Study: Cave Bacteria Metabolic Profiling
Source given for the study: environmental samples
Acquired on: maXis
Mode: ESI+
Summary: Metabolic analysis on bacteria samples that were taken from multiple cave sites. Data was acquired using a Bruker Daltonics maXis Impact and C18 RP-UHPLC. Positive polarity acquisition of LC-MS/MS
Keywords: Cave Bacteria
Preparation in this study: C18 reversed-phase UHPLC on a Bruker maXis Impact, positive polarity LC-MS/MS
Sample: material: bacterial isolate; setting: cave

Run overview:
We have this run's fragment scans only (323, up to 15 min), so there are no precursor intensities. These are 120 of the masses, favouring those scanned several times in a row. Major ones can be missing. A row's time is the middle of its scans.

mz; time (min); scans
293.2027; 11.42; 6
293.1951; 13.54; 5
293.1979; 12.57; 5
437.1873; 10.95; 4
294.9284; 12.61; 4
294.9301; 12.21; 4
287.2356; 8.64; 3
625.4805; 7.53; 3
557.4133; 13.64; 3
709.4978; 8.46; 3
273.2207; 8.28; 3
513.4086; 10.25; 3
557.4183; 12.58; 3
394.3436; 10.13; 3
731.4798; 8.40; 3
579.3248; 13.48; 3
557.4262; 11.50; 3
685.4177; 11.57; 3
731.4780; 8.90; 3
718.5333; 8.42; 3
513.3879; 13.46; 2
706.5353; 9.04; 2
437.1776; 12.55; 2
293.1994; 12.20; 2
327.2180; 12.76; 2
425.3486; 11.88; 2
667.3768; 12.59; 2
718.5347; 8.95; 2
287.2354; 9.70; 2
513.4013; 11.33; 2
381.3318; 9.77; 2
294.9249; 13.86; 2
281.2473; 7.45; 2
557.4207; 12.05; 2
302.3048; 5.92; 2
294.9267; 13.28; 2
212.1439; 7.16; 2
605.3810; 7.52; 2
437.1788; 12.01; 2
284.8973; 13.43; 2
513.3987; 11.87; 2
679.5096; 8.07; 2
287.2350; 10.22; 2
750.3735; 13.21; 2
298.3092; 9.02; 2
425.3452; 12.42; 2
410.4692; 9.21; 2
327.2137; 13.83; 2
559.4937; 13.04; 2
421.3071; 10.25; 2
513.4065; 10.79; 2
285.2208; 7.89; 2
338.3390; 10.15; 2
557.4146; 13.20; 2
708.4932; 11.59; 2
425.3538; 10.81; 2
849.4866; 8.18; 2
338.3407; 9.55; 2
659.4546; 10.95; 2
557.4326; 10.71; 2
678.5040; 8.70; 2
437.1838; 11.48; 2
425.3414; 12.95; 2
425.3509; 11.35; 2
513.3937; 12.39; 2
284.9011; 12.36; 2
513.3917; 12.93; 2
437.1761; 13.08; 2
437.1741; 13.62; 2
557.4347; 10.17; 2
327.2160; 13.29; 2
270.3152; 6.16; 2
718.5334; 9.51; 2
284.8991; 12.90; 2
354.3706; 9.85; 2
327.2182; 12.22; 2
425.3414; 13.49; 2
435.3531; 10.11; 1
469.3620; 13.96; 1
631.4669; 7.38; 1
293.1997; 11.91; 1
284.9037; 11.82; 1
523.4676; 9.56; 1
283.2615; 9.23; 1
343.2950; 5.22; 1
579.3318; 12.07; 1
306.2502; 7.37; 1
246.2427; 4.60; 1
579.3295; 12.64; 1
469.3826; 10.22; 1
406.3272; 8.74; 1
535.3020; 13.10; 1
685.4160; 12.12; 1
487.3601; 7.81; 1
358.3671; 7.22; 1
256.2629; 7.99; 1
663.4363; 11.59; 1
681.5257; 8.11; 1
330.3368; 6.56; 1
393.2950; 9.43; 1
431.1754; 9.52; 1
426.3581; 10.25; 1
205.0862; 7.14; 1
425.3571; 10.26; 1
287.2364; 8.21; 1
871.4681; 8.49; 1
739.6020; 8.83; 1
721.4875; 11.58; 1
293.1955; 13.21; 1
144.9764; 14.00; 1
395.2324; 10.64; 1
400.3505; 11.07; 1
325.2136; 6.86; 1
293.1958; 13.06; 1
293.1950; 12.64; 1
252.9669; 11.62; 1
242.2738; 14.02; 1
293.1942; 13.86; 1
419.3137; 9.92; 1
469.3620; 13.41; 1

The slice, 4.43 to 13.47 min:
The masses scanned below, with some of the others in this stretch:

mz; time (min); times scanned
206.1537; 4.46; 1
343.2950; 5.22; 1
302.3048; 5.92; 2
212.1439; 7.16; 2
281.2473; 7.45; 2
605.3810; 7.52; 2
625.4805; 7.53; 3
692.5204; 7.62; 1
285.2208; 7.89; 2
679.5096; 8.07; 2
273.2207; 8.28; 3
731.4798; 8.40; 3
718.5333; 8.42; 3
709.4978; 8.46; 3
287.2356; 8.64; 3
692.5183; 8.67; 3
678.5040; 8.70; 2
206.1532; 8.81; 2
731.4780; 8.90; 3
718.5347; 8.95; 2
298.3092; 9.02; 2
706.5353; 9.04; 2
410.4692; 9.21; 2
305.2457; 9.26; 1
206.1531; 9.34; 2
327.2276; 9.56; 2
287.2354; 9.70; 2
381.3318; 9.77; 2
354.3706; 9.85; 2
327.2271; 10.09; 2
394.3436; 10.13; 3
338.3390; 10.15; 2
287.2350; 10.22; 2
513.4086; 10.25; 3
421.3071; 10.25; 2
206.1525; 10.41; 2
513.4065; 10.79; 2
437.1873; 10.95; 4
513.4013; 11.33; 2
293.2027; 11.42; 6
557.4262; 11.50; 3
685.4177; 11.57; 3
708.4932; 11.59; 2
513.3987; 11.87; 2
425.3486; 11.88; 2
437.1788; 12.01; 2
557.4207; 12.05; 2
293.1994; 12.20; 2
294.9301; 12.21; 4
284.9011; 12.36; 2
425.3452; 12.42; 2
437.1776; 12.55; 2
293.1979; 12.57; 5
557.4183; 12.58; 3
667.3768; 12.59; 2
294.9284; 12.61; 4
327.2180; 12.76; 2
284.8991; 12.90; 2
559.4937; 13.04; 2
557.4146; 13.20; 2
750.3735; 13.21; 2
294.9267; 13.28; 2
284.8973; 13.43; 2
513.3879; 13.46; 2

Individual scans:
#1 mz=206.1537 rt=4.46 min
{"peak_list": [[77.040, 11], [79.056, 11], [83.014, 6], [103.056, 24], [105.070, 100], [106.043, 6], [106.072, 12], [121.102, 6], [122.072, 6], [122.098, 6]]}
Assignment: Composition C13H20NO+; not identified further. Estimated probability 1.00.
Peak formulas, by exact mass: 77.040 C6H5+; 79.056 C6H7+; 103.056 C8H7+; 105.070 C8H9+; 121.102 C9H13+ loss of C4H7NO; 122.098 C8H12N+ loss of C5H8O

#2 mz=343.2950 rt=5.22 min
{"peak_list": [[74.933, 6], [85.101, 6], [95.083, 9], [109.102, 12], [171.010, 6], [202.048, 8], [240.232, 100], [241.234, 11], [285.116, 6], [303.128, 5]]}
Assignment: Composition C19H39N2O3+; not identified further. Estimated probability 0.99. Likely class: Carboxylic acids and derivatives.
Peak formulas, by exact mass: 85.101 C6H13+; 109.102 C8H13+; 240.232 C15H30NO+

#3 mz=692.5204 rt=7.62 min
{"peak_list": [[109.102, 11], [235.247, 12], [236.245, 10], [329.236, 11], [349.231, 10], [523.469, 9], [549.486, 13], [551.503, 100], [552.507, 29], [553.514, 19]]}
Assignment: phosphatidylethanolamine; PE 32:0; C37H74NO8P; [M+H]+.
Peak formulas, by exact mass: 109.102 C8H13+; 551.503 C35H67O4+

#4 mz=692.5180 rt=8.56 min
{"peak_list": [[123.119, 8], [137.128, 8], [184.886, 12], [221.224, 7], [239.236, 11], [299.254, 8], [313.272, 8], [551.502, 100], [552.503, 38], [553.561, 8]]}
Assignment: Likely formula C37H74NO8P ([M+H]+, ion C37H75NO8P+). Estimated probability 1.00. Likely class: Glycerophospholipids.
Peak formulas, by exact mass: 221.224 C16H29+; 239.236 C16H31O+; 313.272 C19H37O3+; 551.502 C35H67O4+; 553.561 C36H73O3+

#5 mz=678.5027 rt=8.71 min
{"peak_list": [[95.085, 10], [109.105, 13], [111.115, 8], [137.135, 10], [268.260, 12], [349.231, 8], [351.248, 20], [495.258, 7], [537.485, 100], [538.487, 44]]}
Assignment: Fragments are those of a phosphatidylethanolamine. Mass fits PE 31:0, C36H72NO8P, as [M+H]+.
Peak formulas, by exact mass: 95.085 C7H11+; 111.115 C8H15+; 537.485 C34H65O4+

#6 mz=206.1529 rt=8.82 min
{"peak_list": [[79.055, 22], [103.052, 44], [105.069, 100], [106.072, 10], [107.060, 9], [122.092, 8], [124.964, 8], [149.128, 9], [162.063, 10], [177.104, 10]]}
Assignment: Composition C13H20NO+; not identified further. A better scan would help confirm this. Estimated probability 0.96.
Peak formulas, by exact mass: 79.055 C6H7+; 103.052 C8H7+; 105.069 C8H9+

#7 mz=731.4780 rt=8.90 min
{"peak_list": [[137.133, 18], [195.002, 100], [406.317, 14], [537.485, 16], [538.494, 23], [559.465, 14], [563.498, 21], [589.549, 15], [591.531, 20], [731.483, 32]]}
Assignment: Ion formula probably C37H73NaO10P+.
Peak formulas, by exact mass: 137.133 C10H17+; 195.002 C3H9NaO6P+; 731.483 C37H73NaO10P+ (precursor)

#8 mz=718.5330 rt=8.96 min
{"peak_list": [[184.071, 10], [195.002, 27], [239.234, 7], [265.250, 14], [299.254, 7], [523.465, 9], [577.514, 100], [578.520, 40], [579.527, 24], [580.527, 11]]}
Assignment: Composition C39H77NO8P+; not identified further. Estimated probability 0.99. Likely class: Glycerophospholipids.
Peak formulas, by exact mass: 239.234 C16H31O+; 265.250 C18H33O+

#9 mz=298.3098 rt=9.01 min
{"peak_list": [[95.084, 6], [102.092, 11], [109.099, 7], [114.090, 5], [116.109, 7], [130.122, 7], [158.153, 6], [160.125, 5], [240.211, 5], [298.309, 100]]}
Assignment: Ion formula probably C19H40NO+.

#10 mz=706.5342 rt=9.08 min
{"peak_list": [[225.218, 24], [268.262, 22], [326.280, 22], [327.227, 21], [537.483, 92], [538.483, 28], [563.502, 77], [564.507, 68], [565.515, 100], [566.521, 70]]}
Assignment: phosphatidylethanolamine; PE 33:0; C38H76NO8P; [M+H]+.
Peak formulas, by exact mass: 268.262 C17H34NO+; 538.483 C33H64NO4+; 564.507 C32H71NO4P+

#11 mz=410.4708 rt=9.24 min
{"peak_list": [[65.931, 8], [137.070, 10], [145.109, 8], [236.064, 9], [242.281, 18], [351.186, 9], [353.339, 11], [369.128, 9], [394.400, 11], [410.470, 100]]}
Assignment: Ion formula probably C28H60N+. A better scan would help confirm this.

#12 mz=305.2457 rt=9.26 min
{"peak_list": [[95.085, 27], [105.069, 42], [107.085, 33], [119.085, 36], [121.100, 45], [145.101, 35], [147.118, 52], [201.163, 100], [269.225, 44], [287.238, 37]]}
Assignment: Composition C20H33O2+; not identified further. Estimated probability 0.99.
Peak formulas, by exact mass: 95.085 C7H11+; 105.069 C8H9+; 107.085 C8H11+; 119.085 C9H11+; 121.100 C9H13+; 145.101 C11H13+; 147.118 C11H15+; 201.163 C15H21+; 269.225 C20H29+ loss of 2 H2O; 287.238 C20H31O+ loss of H2O

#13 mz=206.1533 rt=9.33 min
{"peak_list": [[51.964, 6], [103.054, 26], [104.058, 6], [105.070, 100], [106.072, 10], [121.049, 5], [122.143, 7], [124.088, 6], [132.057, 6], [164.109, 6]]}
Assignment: Composition C13H20NO+; not identified further. A better scan would help confirm this. Estimated probability 0.98.
Peak formulas, by exact mass: 103.054 C8H7+; 105.070 C8H9+; 164.109 C10H14NO+ loss of C3H6

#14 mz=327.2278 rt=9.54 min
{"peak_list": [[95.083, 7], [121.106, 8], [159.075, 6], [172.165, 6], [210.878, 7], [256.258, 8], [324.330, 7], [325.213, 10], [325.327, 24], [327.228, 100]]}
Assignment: Composition C20H32NaO2+; not identified further. This ion alone may not settle the call.

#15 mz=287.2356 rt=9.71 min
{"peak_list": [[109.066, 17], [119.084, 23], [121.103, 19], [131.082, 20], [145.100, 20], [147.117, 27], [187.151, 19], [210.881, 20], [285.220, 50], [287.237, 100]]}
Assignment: Ion formula probably C20H31O+.

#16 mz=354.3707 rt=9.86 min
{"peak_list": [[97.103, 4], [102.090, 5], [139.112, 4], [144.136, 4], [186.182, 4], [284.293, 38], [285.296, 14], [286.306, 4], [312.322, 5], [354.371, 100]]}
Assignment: Likely formula C23H47NO ([M+H]+, ion C23H48NO+). Estimated probability 0.74.
Peak formulas, by exact mass: 102.090 C5H12NO+; 139.112 C9H15O+; 284.293 C18H38NO+ loss of C5H10; 354.371 C23H48NO+ (precursor)
Structure candidates for C23H47NO [M+H]+, most likely first: amylamine-C18:0, CCCCCCCCCCCCCCCCCC(=O)NCCCCC 0.10; N-(3-methylbutyl)octadecanamide, CCCCCCCCCCCCCCCCCC(=O)NCCC(C)C 0.07; not listed 0.83

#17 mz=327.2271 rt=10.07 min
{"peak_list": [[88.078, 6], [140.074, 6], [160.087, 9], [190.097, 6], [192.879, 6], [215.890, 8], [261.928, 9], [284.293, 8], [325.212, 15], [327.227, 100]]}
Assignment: Ion formula probably C20H32NaO2+. This ion alone may not settle the call.

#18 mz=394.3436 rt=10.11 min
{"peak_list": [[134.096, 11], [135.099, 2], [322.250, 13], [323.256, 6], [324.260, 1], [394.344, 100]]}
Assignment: Likely DODPA, CC(C)(C)CC(C)(C)c1ccc(Nc2ccc(C(C)(C)CC(C)(C)C)cc2)cc1 (C28H43N, [M+H]+). Estimated probability 0.70. Likely class: Benzene and substituted derivatives.
Peak formulas, by exact mass: 134.096 C9H12N+; 322.250 C23H32N+ (piece *C(C)(C)c1ccc(Nc2ccc(C(C)(C)CC(C)(C)C)cc2)cc1); 394.344 C28H44N+ (precursor)
Structure candidates for C28H43N [M+H]+, most likely first: DODPA, CC(C)(C)CC(C)(C)c1ccc(Nc2ccc(C(C)(C)CC(C)(C)C)cc2)cc1 0.70; CCCCCC(C)(C)c1ccc(Nc2ccc(C(C)(C)CCCCC)cc2)cc1 0.12; CCC(C)(C)C(C)(C)c1ccc(Nc2ccc(C(C)(C)C(C)(C)CC)cc2)cc1 0.04; not listed 0.14

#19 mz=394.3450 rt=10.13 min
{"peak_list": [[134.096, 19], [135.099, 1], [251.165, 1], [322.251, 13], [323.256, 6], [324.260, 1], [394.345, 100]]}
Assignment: Likely DODPA, CC(C)(C)CC(C)(C)c1ccc(Nc2ccc(C(C)(C)CC(C)(C)C)cc2)cc1 (C28H43N, [M+H]+). Estimated probability 0.71. Likely class: Benzene and substituted derivatives.
Peak formulas, by exact mass: 134.096 C9H12N+; 322.251 C23H32N+ (piece *C(C)(C)c1ccc(Nc2ccc(C(C)(C)CC(C)(C)C)cc2)cc1); 394.345 C28H44N+ (precursor)
Structure candidates for C28H43N [M+H]+, most likely first: DODPA, CC(C)(C)CC(C)(C)c1ccc(Nc2ccc(C(C)(C)CC(C)(C)C)cc2)cc1 0.71; CCCCCC(C)(C)c1ccc(Nc2ccc(C(C)(C)CCCCC)cc2)cc1 0.12; CCC(C)(C)C(C)(C)c1ccc(Nc2ccc(C(C)(C)C(C)(C)CC)cc2)cc1 0.04; not listed 0.13

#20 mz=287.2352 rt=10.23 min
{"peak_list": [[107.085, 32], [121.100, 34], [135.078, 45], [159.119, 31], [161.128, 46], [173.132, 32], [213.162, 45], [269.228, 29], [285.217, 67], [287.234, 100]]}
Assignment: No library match. Ranked ion formulas (unconfirmed): C15H31N2O3+ 0.24.

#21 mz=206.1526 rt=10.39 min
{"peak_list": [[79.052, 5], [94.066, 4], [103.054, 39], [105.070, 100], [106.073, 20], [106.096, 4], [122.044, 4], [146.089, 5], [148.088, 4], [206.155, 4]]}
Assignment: Composition C13H20NO+; not identified further. A better scan would help confirm this. Estimated probability 0.97.
Peak formulas, by exact mass: 94.066 C6H8N+; 103.054 C8H7+; 105.070 C8H9+; 206.155 C13H20NO+ (precursor)

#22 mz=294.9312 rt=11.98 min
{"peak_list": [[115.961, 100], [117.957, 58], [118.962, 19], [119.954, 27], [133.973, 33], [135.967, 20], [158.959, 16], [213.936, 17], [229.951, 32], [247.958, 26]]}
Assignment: Reads as inorganic or metal-containing ion. A better scan would help confirm this. Estimated probability 0.66.

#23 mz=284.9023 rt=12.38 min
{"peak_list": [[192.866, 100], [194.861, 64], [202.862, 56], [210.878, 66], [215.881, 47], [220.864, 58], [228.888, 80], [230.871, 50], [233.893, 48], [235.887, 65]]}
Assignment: Reads as inorganic or metal-containing ion. Estimated probability 0.80.

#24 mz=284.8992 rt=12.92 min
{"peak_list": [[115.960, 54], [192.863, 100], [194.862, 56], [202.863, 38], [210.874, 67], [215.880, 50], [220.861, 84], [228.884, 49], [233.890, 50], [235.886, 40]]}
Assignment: Reads as inorganic or metal-containing ion. Estimated probability 0.80.

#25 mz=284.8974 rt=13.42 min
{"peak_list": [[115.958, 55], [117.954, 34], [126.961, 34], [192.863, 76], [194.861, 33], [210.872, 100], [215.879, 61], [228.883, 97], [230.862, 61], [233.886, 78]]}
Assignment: Reads as inorganic or metal-containing ion. Estimated probability 0.80.

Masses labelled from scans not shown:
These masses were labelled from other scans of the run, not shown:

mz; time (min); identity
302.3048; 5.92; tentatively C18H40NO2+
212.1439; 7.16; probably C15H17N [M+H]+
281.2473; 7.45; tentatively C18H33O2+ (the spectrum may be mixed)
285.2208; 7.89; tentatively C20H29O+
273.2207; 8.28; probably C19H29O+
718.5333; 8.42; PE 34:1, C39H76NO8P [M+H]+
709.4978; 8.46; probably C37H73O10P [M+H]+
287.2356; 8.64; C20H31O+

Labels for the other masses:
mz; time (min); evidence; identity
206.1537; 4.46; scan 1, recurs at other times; C13H20NO+ (perhaps background, or a peak's tail)
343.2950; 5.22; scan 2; C19H39N2O3+
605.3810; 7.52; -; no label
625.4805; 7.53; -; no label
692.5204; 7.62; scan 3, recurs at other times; PE 32:0, C37H74NO8P [M+H]+ (perhaps background, or a peak's tail)
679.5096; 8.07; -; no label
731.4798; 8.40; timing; probably [M+Na]+ of the molecule that gives 709.4978 (C37H73O10P)
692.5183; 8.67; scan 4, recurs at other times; probably C37H74NO8P [M+H]+ (perhaps background, or a peak's tail)
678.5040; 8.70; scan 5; PE 31:0, C36H72NO8P [M+H]+
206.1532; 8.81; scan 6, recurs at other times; probably C13H20NO+ (perhaps background, or a peak's tail)
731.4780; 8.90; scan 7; tentatively C37H73NaO10P+
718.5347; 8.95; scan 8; C39H77NO8P+
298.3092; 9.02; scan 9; tentatively C19H40NO+
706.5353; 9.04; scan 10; PE 33:0, C38H76NO8P [M+H]+
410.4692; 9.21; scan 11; tentatively C28H60N+
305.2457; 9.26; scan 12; C20H33O2+
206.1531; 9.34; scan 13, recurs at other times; probably C13H20NO+ (perhaps background, or a peak's tail)
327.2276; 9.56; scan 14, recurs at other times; probably C20H32NaO2+ (perhaps background, or a peak's tail)
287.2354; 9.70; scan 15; tentatively C20H31O+
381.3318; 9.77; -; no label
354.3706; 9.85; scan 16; probably C23H47NO [M+H]+
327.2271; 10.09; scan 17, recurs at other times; tentatively C20H32NaO2+ (perhaps background, or a peak's tail)
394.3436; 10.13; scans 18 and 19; likely DODPA, C28H43N [M+H]+, usually a lab contaminant
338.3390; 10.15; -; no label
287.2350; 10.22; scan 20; no label
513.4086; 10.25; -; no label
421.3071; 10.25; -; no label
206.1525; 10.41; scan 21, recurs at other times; probably C13H20NO+ (perhaps background, or a peak's tail)
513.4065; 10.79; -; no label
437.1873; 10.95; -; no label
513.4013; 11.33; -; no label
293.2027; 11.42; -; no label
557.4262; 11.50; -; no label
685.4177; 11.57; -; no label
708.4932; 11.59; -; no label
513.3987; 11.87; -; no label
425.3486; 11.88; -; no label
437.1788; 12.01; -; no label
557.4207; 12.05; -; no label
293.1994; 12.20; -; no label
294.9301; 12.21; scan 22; probably an inorganic or metal-containing ion
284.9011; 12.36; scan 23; probably an inorganic or metal-containing ion
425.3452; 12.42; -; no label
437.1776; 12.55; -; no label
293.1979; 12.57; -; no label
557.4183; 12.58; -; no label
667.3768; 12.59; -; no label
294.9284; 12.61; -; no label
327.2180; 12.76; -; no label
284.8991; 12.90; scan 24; probably an inorganic or metal-containing ion
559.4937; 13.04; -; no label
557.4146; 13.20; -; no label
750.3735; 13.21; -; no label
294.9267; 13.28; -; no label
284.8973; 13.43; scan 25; probably an inorganic or metal-containing ion
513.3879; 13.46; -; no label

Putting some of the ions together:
- At 8.46 min, 2 masses probably come from one molecule, C37H73O10P: 709.4978 [M+H]+ and 731.4798 [M+Na]+.